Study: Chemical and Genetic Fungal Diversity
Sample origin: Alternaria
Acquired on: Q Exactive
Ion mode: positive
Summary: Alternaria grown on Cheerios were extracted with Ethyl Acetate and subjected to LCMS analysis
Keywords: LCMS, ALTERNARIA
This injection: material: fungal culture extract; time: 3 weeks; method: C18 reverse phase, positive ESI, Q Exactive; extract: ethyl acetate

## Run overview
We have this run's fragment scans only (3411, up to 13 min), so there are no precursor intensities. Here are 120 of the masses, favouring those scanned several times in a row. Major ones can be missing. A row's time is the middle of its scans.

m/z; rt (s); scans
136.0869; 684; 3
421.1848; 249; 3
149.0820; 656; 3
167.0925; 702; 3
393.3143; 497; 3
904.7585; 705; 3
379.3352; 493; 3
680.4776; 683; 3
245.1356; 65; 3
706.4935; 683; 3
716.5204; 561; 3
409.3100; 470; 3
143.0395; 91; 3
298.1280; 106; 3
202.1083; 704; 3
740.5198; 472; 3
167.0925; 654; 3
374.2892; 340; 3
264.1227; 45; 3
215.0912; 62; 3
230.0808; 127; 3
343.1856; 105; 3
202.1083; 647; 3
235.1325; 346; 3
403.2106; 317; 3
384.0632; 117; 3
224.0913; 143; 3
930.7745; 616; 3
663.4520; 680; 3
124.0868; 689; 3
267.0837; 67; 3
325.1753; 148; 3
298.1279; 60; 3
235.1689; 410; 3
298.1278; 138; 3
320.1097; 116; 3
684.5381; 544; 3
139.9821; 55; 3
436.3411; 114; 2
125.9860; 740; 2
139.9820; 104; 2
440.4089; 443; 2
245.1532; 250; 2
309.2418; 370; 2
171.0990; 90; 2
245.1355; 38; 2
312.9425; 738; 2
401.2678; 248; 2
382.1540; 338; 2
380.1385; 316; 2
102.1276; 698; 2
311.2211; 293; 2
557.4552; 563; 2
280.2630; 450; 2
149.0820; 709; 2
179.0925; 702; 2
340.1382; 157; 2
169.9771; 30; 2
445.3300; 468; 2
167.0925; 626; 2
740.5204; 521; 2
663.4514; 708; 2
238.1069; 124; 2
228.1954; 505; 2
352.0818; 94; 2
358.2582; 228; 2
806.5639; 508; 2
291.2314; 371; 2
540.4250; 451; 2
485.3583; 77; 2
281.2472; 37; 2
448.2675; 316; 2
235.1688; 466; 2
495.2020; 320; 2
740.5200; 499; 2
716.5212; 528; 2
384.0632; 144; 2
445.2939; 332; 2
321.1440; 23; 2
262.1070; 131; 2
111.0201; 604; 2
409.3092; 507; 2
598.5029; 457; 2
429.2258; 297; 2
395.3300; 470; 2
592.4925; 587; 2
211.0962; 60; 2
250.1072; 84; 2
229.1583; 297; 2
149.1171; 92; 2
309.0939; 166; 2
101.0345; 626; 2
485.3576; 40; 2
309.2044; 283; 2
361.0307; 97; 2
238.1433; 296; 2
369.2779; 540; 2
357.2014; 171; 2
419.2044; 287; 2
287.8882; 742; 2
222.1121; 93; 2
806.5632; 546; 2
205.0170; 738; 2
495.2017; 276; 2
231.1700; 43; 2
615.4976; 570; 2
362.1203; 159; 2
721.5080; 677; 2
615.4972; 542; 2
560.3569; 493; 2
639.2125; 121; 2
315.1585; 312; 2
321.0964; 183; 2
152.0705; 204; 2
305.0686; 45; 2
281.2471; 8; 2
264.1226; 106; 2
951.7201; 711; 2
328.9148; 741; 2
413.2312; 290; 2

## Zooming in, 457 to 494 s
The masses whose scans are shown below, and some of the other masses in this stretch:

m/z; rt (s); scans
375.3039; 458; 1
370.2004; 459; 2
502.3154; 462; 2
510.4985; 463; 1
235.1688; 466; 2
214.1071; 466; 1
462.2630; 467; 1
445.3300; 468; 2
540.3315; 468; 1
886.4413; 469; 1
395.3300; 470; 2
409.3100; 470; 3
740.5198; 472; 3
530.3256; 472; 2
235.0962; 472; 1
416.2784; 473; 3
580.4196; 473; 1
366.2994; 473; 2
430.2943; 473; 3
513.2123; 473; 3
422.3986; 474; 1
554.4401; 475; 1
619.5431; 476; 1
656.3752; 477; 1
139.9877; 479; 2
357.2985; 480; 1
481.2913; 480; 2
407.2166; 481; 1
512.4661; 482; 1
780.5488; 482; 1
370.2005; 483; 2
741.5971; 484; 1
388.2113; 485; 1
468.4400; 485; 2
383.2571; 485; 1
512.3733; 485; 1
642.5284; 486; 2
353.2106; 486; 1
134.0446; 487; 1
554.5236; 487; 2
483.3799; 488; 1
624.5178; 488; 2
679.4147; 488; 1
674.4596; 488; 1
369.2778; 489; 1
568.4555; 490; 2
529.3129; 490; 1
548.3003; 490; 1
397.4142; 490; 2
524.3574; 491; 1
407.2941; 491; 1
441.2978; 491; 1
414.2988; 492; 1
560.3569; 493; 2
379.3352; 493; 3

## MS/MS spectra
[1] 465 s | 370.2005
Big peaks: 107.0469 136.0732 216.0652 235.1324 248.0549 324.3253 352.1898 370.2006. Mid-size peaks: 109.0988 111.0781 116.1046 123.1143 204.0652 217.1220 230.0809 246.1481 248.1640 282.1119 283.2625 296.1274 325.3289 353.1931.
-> Composition C22H28NO4+; not identified further.
Assigned peaks:
- 370.2006: precursor
- 352.1898: C22H26NO3+ (H2O lost)
- 296.1274: C18H18NO3+ (C4H10O lost)
- 282.1119: C17H16NO3+ (C5H12O lost)
- 248.1640: C15H22NO2+ (C7H6O2 lost)
- 246.1481: C15H20NO2+ (C7H8O2 lost)
- 235.1324: C14H19O3+ (C8H9NO lost)
- 230.0809: C13H12NO3+ (C9H16O lost)
- 217.1220: C14H17O2+ (C8H11NO2 lost)
- 216.0652: C12H10NO3+ (C10H18O lost)
- 204.0652: C11H10NO3+ (C11H18O lost)

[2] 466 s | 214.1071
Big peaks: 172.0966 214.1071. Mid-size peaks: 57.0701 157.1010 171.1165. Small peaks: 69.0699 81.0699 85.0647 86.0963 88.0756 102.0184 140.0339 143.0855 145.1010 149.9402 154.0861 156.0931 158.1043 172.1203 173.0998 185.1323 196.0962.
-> Likely formula C10H15NO4 ([M+H]+, ion C10H16NO4+).
Assigned peaks:
- 214.1071: precursor
- 196.0962: C10H14NO3+ (H2O lost)
- 172.0966: C8H14NO3+ (C2H2O lost)
- 86.0963: C5H12N+ (C5H4O4 lost)
- 85.0647: C5H9O+ (C5H7NO3 lost)
- 69.0699: C5H9+ (C5H7NO4 lost)
- 57.0701: C4H9+ (C6H7NO4 lost)

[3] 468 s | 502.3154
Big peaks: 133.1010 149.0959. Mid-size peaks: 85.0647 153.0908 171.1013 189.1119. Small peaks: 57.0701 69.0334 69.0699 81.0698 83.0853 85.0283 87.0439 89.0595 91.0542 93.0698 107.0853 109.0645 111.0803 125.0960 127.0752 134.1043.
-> Level 3: C29H40O6 | [M+NH4]+ | CCCc1ccc(C2OC(C(O)CO)C3OC(c4ccc(CCC)cc4)OC(CCC)C3O2)cc1 or isomer.
Assigned peaks:
- 189.1119: C9H17O4+
- 171.1013: C9H15O3+
- 153.0908: C9H13O2+
- 149.0959: C10H13O+
- 133.1010: C10H13+
- 109.0645: C7H9O+
- 91.0542: C7H7+
- 85.0647: C5H9O+

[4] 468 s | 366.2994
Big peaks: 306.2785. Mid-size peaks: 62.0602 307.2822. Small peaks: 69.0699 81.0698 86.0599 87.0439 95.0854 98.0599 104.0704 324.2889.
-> Likely formula C22H39NO3 ([M+H]+, ion C22H40NO3+). Likely class: Fatty Acyls.
Possible structures for C22H39NO3 [M+H]+ (probability):
- CCCCCC=CCC=CCCCCCCCC(=O)NCCOC(C)=O (in silico): 0.22
- something else: 0.78
Assigned peaks:
- 324.2889: C20H38NO2+ (C2H2O lost)
- 306.2785: C20H36NO+ (C2H4O2 lost)
- 104.0704: C4H10NO2+
- 87.0439: C4H7O2+
- 62.0602: C2H8NO+

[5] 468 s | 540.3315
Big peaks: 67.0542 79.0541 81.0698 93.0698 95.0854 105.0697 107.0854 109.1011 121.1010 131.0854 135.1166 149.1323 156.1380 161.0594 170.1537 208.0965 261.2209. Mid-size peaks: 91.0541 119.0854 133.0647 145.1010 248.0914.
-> Composition C32H46NO6+; not identified further. This ion alone may not settle the call.
Assigned peaks:
- 261.2209: C18H29O+
- 248.0914: C13H14NO4+
- 208.0965: C11H14NO3+
- 170.1537: C10H20NO+
- 161.0594: C10H9O2+
- 156.1380: C9H18NO+
- 149.1323: C11H17+
- 145.1010: C11H13+
- 135.1166: C10H15+
- 133.0647: C9H9O+
- 131.0854: C10H11+
- 119.0854: C9H11+
- 109.1011: C8H13+
- 107.0854: C8H11+
- 105.0697: C8H9+
- 95.0854: C7H11+
- 93.0698: C7H9+
- 91.0541: C7H7+
- 81.0698: C6H9+
- 79.0541: C6H7+
- 67.0542: C5H7+

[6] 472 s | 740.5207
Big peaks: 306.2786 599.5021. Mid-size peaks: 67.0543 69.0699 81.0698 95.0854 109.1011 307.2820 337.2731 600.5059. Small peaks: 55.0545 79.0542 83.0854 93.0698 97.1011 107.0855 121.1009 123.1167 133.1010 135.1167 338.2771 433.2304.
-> Level 3: PE 36:4 | C41H74NO8P | [M+H]+.
Assigned peaks:
- 599.5021: C39H67O4+ (C2H8NO4P lost)
- 337.2731: C21H37O3+
- 306.2786: C20H36NO+
- 133.1010: C10H13+
- 123.1167: C9H15+
- 109.1011: C8H13+
- 107.0855: C8H11+
- 97.1011: C7H13+
- 95.0854: C7H11+
- 93.0698: C7H9+
- 83.0854: C6H11+
- 81.0698: C6H9+
- 79.0542: C6H7+
- 69.0699: C5H9+
- 67.0543: C5H7+
- 55.0545: C4H7+

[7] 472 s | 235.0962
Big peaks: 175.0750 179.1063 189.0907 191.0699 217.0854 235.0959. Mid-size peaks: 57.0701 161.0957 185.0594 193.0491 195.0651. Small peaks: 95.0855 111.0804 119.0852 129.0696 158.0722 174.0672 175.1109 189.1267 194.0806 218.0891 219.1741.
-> Likely formula C13H14O4 ([M+H]+, ion C13H15O4+).
Assigned peaks:
- 235.0959: precursor
- 217.0854: C13H13O3+ (H2O lost)
- 195.0651: C10H11O4+ (C3H4 lost)
- 193.0491: C10H9O4+ (C3H6 lost)
- 191.0699: C11H11O3+ (C2H4O lost)
- 189.0907: C12H13O2+ (CH2O2 lost)
- 185.0594: C12H9O2+
- 179.1063: C11H15O2+ (C2O2 lost)
- 175.0750: C11H11O2+ (C2H4O2 lost)
- 161.0957: C11H13O+ (C2H2O3 lost)
- 129.0696: C10H9+ (C3H6O4 lost)
- 95.0855: C7H11+ (C6H4O4 lost)
- 57.0701: C4H9+ (C9H6O4 lost)

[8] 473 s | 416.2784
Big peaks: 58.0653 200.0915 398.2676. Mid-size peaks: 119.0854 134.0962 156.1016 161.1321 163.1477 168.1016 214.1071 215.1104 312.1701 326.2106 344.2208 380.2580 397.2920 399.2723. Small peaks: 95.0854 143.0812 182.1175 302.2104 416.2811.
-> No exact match. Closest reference: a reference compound, CCC(C)c1c(O)c(C(=O)C2C3C(C)CC(C)CC3C=CC2C2(C)OC2C)c(O)n1C ([M+H]+ 430.2952), shifted by -14.0157 (-CH2). That gives C25H37NO4 ([M+H]+). The link is tentative.
Assigned peaks:
- 416.2811: precursor
- 398.2676: C25H36NO3+ (H2O lost)
- 380.2580: C25H34NO2+ (2 H2O lost)
- 344.2208: C21H30NO3+ (C4H8O lost)
- 326.2106: C21H28NO2+ (C4H10O2 lost)
- 302.2104: C19H28NO2+ (C6H10O2 lost)
- 214.1071: C10H16NO4+
- 200.0915: C9H14NO4+
- 182.1175: C10H16NO2+
- 168.1016: C9H14NO2+
- 163.1477: C12H19+
- 161.1321: C12H17+
- 156.1016: C8H14NO2+
- 119.0854: C9H11+
- 95.0854: C7H11+

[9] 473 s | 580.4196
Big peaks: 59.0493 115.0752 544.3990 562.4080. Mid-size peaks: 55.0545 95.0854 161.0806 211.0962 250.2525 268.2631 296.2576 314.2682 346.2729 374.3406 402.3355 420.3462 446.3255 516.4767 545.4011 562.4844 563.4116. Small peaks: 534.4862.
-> Composition C33H58NO7+; not identified further.
Assigned peaks:
- 562.4080: C33H56NO6+ (H2O lost)
- 544.3990: C33H54NO5+ (2 H2O lost)
- 446.3255: C27H44NO4+ (C6H14O3 lost)
- 420.3462: C26H46NO3+ (C7H12O4 lost)
- 402.3355: C26H44NO2+ (C7H14O5 lost)
- 374.3406: C25H44NO+
- 346.2729: C22H36NO2+
- 314.2682: C18H36NO3+
- 296.2576: C18H34NO2+
- 268.2631: C17H34NO+
- 250.2525: C17H32N+
- 211.0962: C11H15O4+
- 161.0806: C7H13O4+
- 115.0752: C6H11O2+
- 95.0854: C7H11+
- 59.0493: C3H7O+
- 55.0545: C4H7+

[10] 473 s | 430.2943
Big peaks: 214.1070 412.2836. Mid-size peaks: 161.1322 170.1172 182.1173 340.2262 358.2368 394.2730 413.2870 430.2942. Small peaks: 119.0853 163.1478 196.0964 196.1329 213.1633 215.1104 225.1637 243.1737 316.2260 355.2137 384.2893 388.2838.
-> Level 2: C26H39NO4 | [M+H]+ | CCC(C)c1c(O)c(C(=O)C2C3C(C)CC(C)CC3C=CC2C2(C)OC2C)c(O)n1C Stereochemistry is not determined.
Assigned peaks:
- 430.2942: precursor
- 412.2836: C26H38NO3+ (H2O lost)
- 394.2730: C26H36NO2+ (2 H2O lost)
- 388.2838: C24H38NO3+ (C2H2O lost)
- 384.2893: C25H38NO2+ (CH2O2 lost)
- 358.2368: C22H32NO3+ (*C1C=CC2CC(C)CC(C)C2C1C(=O)c1c(O)c(C(C)CC)n(C)c1O)
- 340.2262: C22H30NO2+ (C4H10O2 lost)
- 316.2260: C20H30NO2+ (C6H10O2 lost)
- 243.1737: C17H23O+ (C9H17NO3 lost)
- 225.1637: C17H21+
- 214.1070: C10H16NO4+
- 213.1633: C16H21+
- 196.1329: C11H18NO2+
- 196.0964: C10H14NO3+ (*C(=O)c1c(O)c(C(C)CC)n(C)c1O)
- 182.1173: C10H16NO2+
- 170.1172: C9H16NO2+ (*c1c(O)c(C(C)CC)n(C)c1O)
- 163.1478: C12H19+
- 161.1322: C12H17+
- 119.0853: C9H11+

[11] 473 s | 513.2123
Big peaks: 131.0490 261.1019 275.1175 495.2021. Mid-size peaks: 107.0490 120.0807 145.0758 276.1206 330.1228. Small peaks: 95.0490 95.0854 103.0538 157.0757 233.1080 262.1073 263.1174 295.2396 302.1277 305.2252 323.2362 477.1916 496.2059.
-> Likely formula C29H28N4O5 ([M+H]+, ion C29H29N4O5+). Likely class: Carboxylic acids and derivatives.
Assigned peaks:
- 495.2021: C29H27N4O4+ (H2O lost)
- 477.1916: C29H25N4O3+ (2 H2O lost)
- 330.1228: C20H16N3O2+ (C9H13NO3 lost)
- 275.1175: C18H15N2O+
- 263.1174: C17H15N2O+
- 261.1019: C17H13N2O+
- 145.0758: C9H9N2+
- 131.0490: C9H7O+
- 120.0807: C8H10N+
- 107.0490: C7H7O+

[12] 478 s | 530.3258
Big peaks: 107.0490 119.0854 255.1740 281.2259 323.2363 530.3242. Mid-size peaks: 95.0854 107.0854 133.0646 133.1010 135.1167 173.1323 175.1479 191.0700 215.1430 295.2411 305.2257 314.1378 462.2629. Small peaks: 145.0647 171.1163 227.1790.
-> Composition C34H44NO4+; not identified further.
Assigned peaks:
- 530.3242: precursor
- 462.2629: C29H36NO4+ (C5H8 lost)
- 323.2363: C23H31O+
- 314.1378: C18H20NO4+
- 305.2257: C23H29+
- 295.2411: C22H31+
- 281.2259: C21H29+
- 255.1740: C18H23O+
- 227.1790: C17H23+
- 215.1430: C15H19O+
- 191.0700: C11H11O3+
- 175.1479: C13H19+
- 173.1323: C13H17+
- 171.1163: C13H15+
- 145.0647: C10H9O+
- 135.1167: C10H15+
- 133.1010: C10H13+
- 133.0646: C9H9O+
- 119.0854: C9H11+
- 107.0854: C8H11+
- 107.0490: C7H7O+
- 95.0854: C7H11+

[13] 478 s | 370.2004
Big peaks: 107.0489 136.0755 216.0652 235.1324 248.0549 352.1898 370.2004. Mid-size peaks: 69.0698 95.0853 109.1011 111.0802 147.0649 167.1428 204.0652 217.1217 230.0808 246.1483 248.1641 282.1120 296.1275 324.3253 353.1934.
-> Composition C22H28NO4+; not identified further.
Assigned peaks:
- 370.2004: precursor
- 352.1898: C22H26NO3+ (H2O lost)
- 296.1275: C18H18NO3+ (C4H10O lost)
- 282.1120: C17H16NO3+ (C5H12O lost)
- 248.1641: C15H22NO2+ (C7H6O2 lost)
- 246.1483: C15H20NO2+ (C7H8O2 lost)
- 235.1324: C14H19O3+ (C8H9NO lost)
- 230.0808: C13H12NO3+ (C9H16O lost)
- 217.1217: C14H17O2+ (C8H11NO2 lost)
- 216.0652: C12H10NO3+ (C10H18O lost)
- 204.0652: C11H10NO3+ (C11H18O lost)
- 167.1428: C11H19O+
- 147.0649: C6H11O4+
- 136.0755: C8H10NO+
- 111.0802: C7H11O+
- 109.1011: C8H13+
- 107.0489: C7H7O+
- 95.0853: C7H11+
- 69.0698: C5H9+

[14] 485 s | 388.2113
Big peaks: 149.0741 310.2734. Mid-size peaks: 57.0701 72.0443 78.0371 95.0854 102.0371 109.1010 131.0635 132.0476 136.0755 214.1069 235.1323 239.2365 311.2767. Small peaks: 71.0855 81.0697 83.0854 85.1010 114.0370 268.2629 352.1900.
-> Likely formula C22H29NO5 ([M+H]+, ion C22H30NO5+). Much of the strong signal is not assigned to this ion.

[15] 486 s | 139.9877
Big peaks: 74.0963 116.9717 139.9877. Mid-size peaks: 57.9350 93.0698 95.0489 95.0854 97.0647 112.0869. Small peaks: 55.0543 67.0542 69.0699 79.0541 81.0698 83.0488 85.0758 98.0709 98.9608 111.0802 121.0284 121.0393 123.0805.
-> Likely inorganic or metal-containing ion. A better scan would help confirm this.

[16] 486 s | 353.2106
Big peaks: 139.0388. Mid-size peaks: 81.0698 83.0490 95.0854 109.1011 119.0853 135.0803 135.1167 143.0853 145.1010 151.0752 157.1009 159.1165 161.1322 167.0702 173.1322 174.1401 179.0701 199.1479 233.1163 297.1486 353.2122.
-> Composition C23H29O3+; not identified further.
Assigned peaks:
- 353.2122: precursor
- 297.1486: C19H21O3+ (C4H8 lost)
- 233.1163: C14H17O3+ (C9H12 lost)
- 199.1479: C15H19+ (C8H10O3 lost)
- 179.0701: C10H11O3+ (C13H18 lost)
- 174.1401: C13H18+•
- 173.1322: C13H17+ (C10H12O3 lost)
- 167.0702: C9H11O3+ (C14H18 lost)
- 161.1322: C12H17+ (C11H12O3 lost)
- 159.1165: C12H15+ (C11H14O3 lost)
- 157.1009: C12H13+ (C11H16O3 lost)
- 151.0752: C9H11O2+
- 145.1010: C11H13+
- 143.0853: C11H11+
- 139.0388: C7H7O3+
- 135.1167: C10H15+
- 135.0803: C9H11O+
- 119.0853: C9H11+
- 109.1011: C8H13+
- 95.0854: C7H11+
- 83.0490: C5H7O+
- 81.0698: C6H9+

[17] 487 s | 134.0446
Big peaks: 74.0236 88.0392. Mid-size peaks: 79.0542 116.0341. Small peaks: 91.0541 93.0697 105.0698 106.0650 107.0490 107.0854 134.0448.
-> Likely Aspartic acid, NC(CC(=O)O)C(=O)O (C4H7NO4, [M+H]+). Likely class: Carboxylic acids and derivatives. A better scan would help confirm this.
Possible structures for C4H7NO4 [M+H]+ (probability):
- Aspartic acid, NC(CC(=O)O)C(=O)O: 0.76
- 2-acetyloxy-2-aminoacetic acid, CC(=O)OC(N)C(=O)O: 0.03
- something else: 0.21
Assigned peaks:
- 134.0448: precursor
- 116.0341: C4H6NO3+ (H2O lost)
- 88.0392: C3H6NO2+ (CH2O2 lost)
- 74.0236: C2H4NO2+ (C2H4O2 lost)

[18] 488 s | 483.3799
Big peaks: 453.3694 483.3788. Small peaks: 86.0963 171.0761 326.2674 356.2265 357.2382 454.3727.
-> Composition C30H52NaO3+; not identified further. Likely class: Prenol lipids. A better scan would help confirm this.
Possible structures for C30H52O3 [M+Na]+ (probability):
- Protopanaxadiol, CC(C)=CCCC(C)(O)C1CCC2(C)C1C(O)CC1C3(C)CCC(O)C(C)(C)C3CCC12C: 0.29
- Panaxadiol, CC1(C)CCCC(C)(C2CCC3(C)C2C(O)CC2C4(C)CCC(O)C(C)(C)C4CCC23C)O1: 0.03
- something else: 0.68
Assigned peaks:
- 483.3788: precursor
- 453.3694: C29H50NaO2+ (CH2O lost)

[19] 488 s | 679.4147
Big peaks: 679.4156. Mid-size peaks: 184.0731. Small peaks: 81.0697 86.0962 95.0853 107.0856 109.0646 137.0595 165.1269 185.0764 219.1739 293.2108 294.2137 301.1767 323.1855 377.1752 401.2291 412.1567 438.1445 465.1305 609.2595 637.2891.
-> Small ions: 165.1269 C11H17O+, 137.0595 C8H9O2+, 109.0646 C7H9O+, 95.0853 C7H11+, 86.0962 C5H12N+, 81.0697 C6H9+. Formula: undetermined. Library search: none.

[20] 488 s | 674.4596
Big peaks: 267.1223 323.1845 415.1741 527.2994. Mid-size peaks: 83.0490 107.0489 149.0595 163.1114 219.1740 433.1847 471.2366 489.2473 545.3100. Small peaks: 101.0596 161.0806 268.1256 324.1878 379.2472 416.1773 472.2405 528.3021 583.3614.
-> Likely CC(C)(C)c1cc(CCC(=O)OCC(CO)(CO)COC(=O)CCc2cc(C(C)(C)C)c(O)c(C(C)(C)C)c2)cc(C(C)(C)C)c1O (C39H60O8, [M+NH4]+). Likely class: Benzene and substituted derivatives.
Possible structures for C39H60O8 [M+NH4]+ (probability):
- CC(C)(C)c1cc(CCC(=O)OCC(CO)(CO)COC(=O)CCc2cc(C(C)(C)C)c(O)c(C(C)(C)C)c2)cc(C(C)(C)C)c1O: 0.77
- something else: 0.23
Assigned peaks:
- 545.3100: C31H45O8+ (C8H19N lost)
- 489.2473: C27H37O8+ (C12H27N lost)
- 433.1847: C23H29O8+
- 379.2472: C22H35O5+
- 323.1845: C18H27O5+
- 267.1223: C14H19O5+
- 219.1740: C15H23O+ (*Cc1cc(C(C)(C)C)c(O)c(C(C)(C)C)c1)
- 163.1114: C11H15O+
- 161.0806: C7H13O4+
- 149.0595: C9H9O2+
- 107.0489: C7H7O+ hydroxybenzyl
- 101.0596: C5H9O2+
- 83.0490: C5H7O+

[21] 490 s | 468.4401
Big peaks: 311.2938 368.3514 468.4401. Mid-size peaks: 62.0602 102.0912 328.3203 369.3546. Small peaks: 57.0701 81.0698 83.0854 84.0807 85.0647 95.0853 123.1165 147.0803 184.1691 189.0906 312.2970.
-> [M+H]+ of C29H57NO3; probably CCCCCCCCCCCCCCCCCC(=O)OCCN1C(C)(C)CC(O)CC1(C)C or a near isomer. Likely class: Fatty Acyls.
Assigned peaks:
- 468.4401: precursor
- 368.3514: C23H46NO2+ (C6H12O lost)
- 328.3203: C20H42NO2+ (C9H16O lost)
- 311.2938: C20H39O2+ (C9H19NO lost)
- 123.1165: C9H15+
- 102.0912: C5H12NO+
- 85.0647: C5H9O+
- 84.0807: C5H10N+
- 81.0698: C6H9+
- 62.0602: C2H8NO+
- 57.0701: C4H9+

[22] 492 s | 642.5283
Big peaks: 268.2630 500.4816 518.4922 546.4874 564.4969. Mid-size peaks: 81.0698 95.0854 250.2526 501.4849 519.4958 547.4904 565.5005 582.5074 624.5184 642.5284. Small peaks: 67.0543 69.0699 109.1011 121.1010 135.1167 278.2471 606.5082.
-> Tentative composition C37H72NO7+.
Assigned peaks:
- 642.5284: precursor
- 624.5184: C37H70NO6+ (H2O lost)
- 606.5082: C37H68NO5+ (2 H2O lost)
- 582.5074: C35H68NO5+ (C2H4O2 lost)
- 564.4969: C35H66NO4+ (C2H6O3 lost)
- 546.4874: C35H64NO3+
- 518.4922: C34H64NO2+ (C3H8O5 lost)
- 500.4816: C34H62NO+
- 278.2471: C18H32NO+
- 268.2630: C17H34NO+
- 250.2526: C17H32N+
- 135.1167: C10H15+
- 109.1011: C8H13+
- 95.0854: C7H11+
- 81.0698: C6H9+
- 69.0699: C5H9+
- 67.0543: C5H7+

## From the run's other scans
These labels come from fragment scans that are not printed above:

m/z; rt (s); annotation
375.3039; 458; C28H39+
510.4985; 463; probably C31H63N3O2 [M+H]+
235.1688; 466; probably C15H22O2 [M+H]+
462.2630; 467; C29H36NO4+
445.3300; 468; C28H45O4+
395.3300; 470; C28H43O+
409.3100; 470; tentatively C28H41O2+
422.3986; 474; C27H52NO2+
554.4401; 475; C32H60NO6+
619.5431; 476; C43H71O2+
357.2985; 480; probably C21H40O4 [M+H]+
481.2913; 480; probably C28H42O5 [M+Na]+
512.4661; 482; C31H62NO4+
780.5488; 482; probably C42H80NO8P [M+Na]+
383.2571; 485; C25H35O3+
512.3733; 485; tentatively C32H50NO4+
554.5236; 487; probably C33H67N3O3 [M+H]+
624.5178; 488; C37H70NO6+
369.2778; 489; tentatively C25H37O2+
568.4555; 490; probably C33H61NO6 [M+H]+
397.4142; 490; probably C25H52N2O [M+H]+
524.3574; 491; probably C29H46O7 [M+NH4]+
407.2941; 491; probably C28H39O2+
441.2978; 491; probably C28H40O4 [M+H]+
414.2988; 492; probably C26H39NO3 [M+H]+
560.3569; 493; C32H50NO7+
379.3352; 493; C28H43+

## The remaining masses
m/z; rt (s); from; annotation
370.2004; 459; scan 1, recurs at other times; C22H28NO4+ (perhaps background, or a peak's tail)
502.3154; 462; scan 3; tentatively CCCc1ccc(C2OC(C(O)CO)C3OC(c4ccc(CCC)cc4)OC(CCC)C3O2)cc1 or an isomer, C29H40O6 [M+NH4]+
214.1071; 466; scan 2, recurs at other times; probably C10H15NO4 [M+H]+ (perhaps background, or a peak's tail)
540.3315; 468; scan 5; probably C32H46NO6+
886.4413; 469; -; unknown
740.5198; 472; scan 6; PE 36:4, C41H74NO8P [M+H]+
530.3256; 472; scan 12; C34H44NO4+
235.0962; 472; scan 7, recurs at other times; probably C13H14O4 [M+H]+ (perhaps background, or a peak's tail)
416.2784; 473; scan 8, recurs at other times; probably C25H37NO4 [M+H]+ (perhaps background, or a peak's tail)
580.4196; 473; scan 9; C33H58NO7+
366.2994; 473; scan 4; probably C22H39NO3 [M+H]+
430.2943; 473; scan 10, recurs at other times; putatively CCC(C)c1c(O)c(C(=O)C2C3C(C)CC(C)CC3C=CC2C2(C)OC2C)c(O)n1C, C26H39NO4 [M+H]+ (perhaps background, or a peak's tail)
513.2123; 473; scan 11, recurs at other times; probably C29H28N4O5 [M+H]+ (perhaps background, or a peak's tail)
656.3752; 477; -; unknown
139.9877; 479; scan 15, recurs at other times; probably an inorganic or metal-containing ion (perhaps background, or a peak's tail)
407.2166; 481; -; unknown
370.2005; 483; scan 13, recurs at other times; C22H28NO4+ (perhaps background, or a peak's tail)
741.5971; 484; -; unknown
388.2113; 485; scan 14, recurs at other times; probably C22H29NO5 [M+H]+ (the spectrum may be mixed) (perhaps background, or a peak's tail)
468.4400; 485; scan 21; likely CCCCCCCCCCCCCCCCCC(=O)OCCN1C(C)(C)CC(O)CC1(C)C or an isomer, C29H57NO3 [M+H]+, usually a lab contaminant
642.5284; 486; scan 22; tentatively C37H72NO7+
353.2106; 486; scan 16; C23H29O3+
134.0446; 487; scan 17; likely Aspartic acid, C4H7NO4 [M+H]+
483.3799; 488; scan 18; probably C30H52NaO3+
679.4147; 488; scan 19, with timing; probably [M+Na]+ of the molecule that gives 674.4596 (C39H60O8), usually a lab contaminant
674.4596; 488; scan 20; likely CC(C)(C)c1cc(CCC(=O)OCC(CO)(CO)COC(=O)CCc2cc(C(C)(C)C)c(O)c(C(C)(C)C)c2)cc(C(C)(C)C)c1O, C39H60O8 [M+NH4]+, usually a lab contaminant
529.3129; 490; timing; probably [M+Na]+ of the molecule that gives 524.3574 (C29H46O7)
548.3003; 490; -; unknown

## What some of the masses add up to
- At 488 s, 2 masses probably come from one molecule, likely CC(C)(C)c1cc(CCC(=O)OCC(CO)(CO)COC(=O)CCc2cc(C(C)(C)C)c(O)c(C(C)(C)C)c2)cc(C(C)(C)C)c1O (C39H60O8), usually a lab contaminant: 674.4596 [M+NH4]+ and 679.4147 [M+Na]+.
- At 491 s, 2 masses probably come from one molecule, C29H46O7: 524.3574 [M+NH4]+ and 529.3129 [M+Na]+.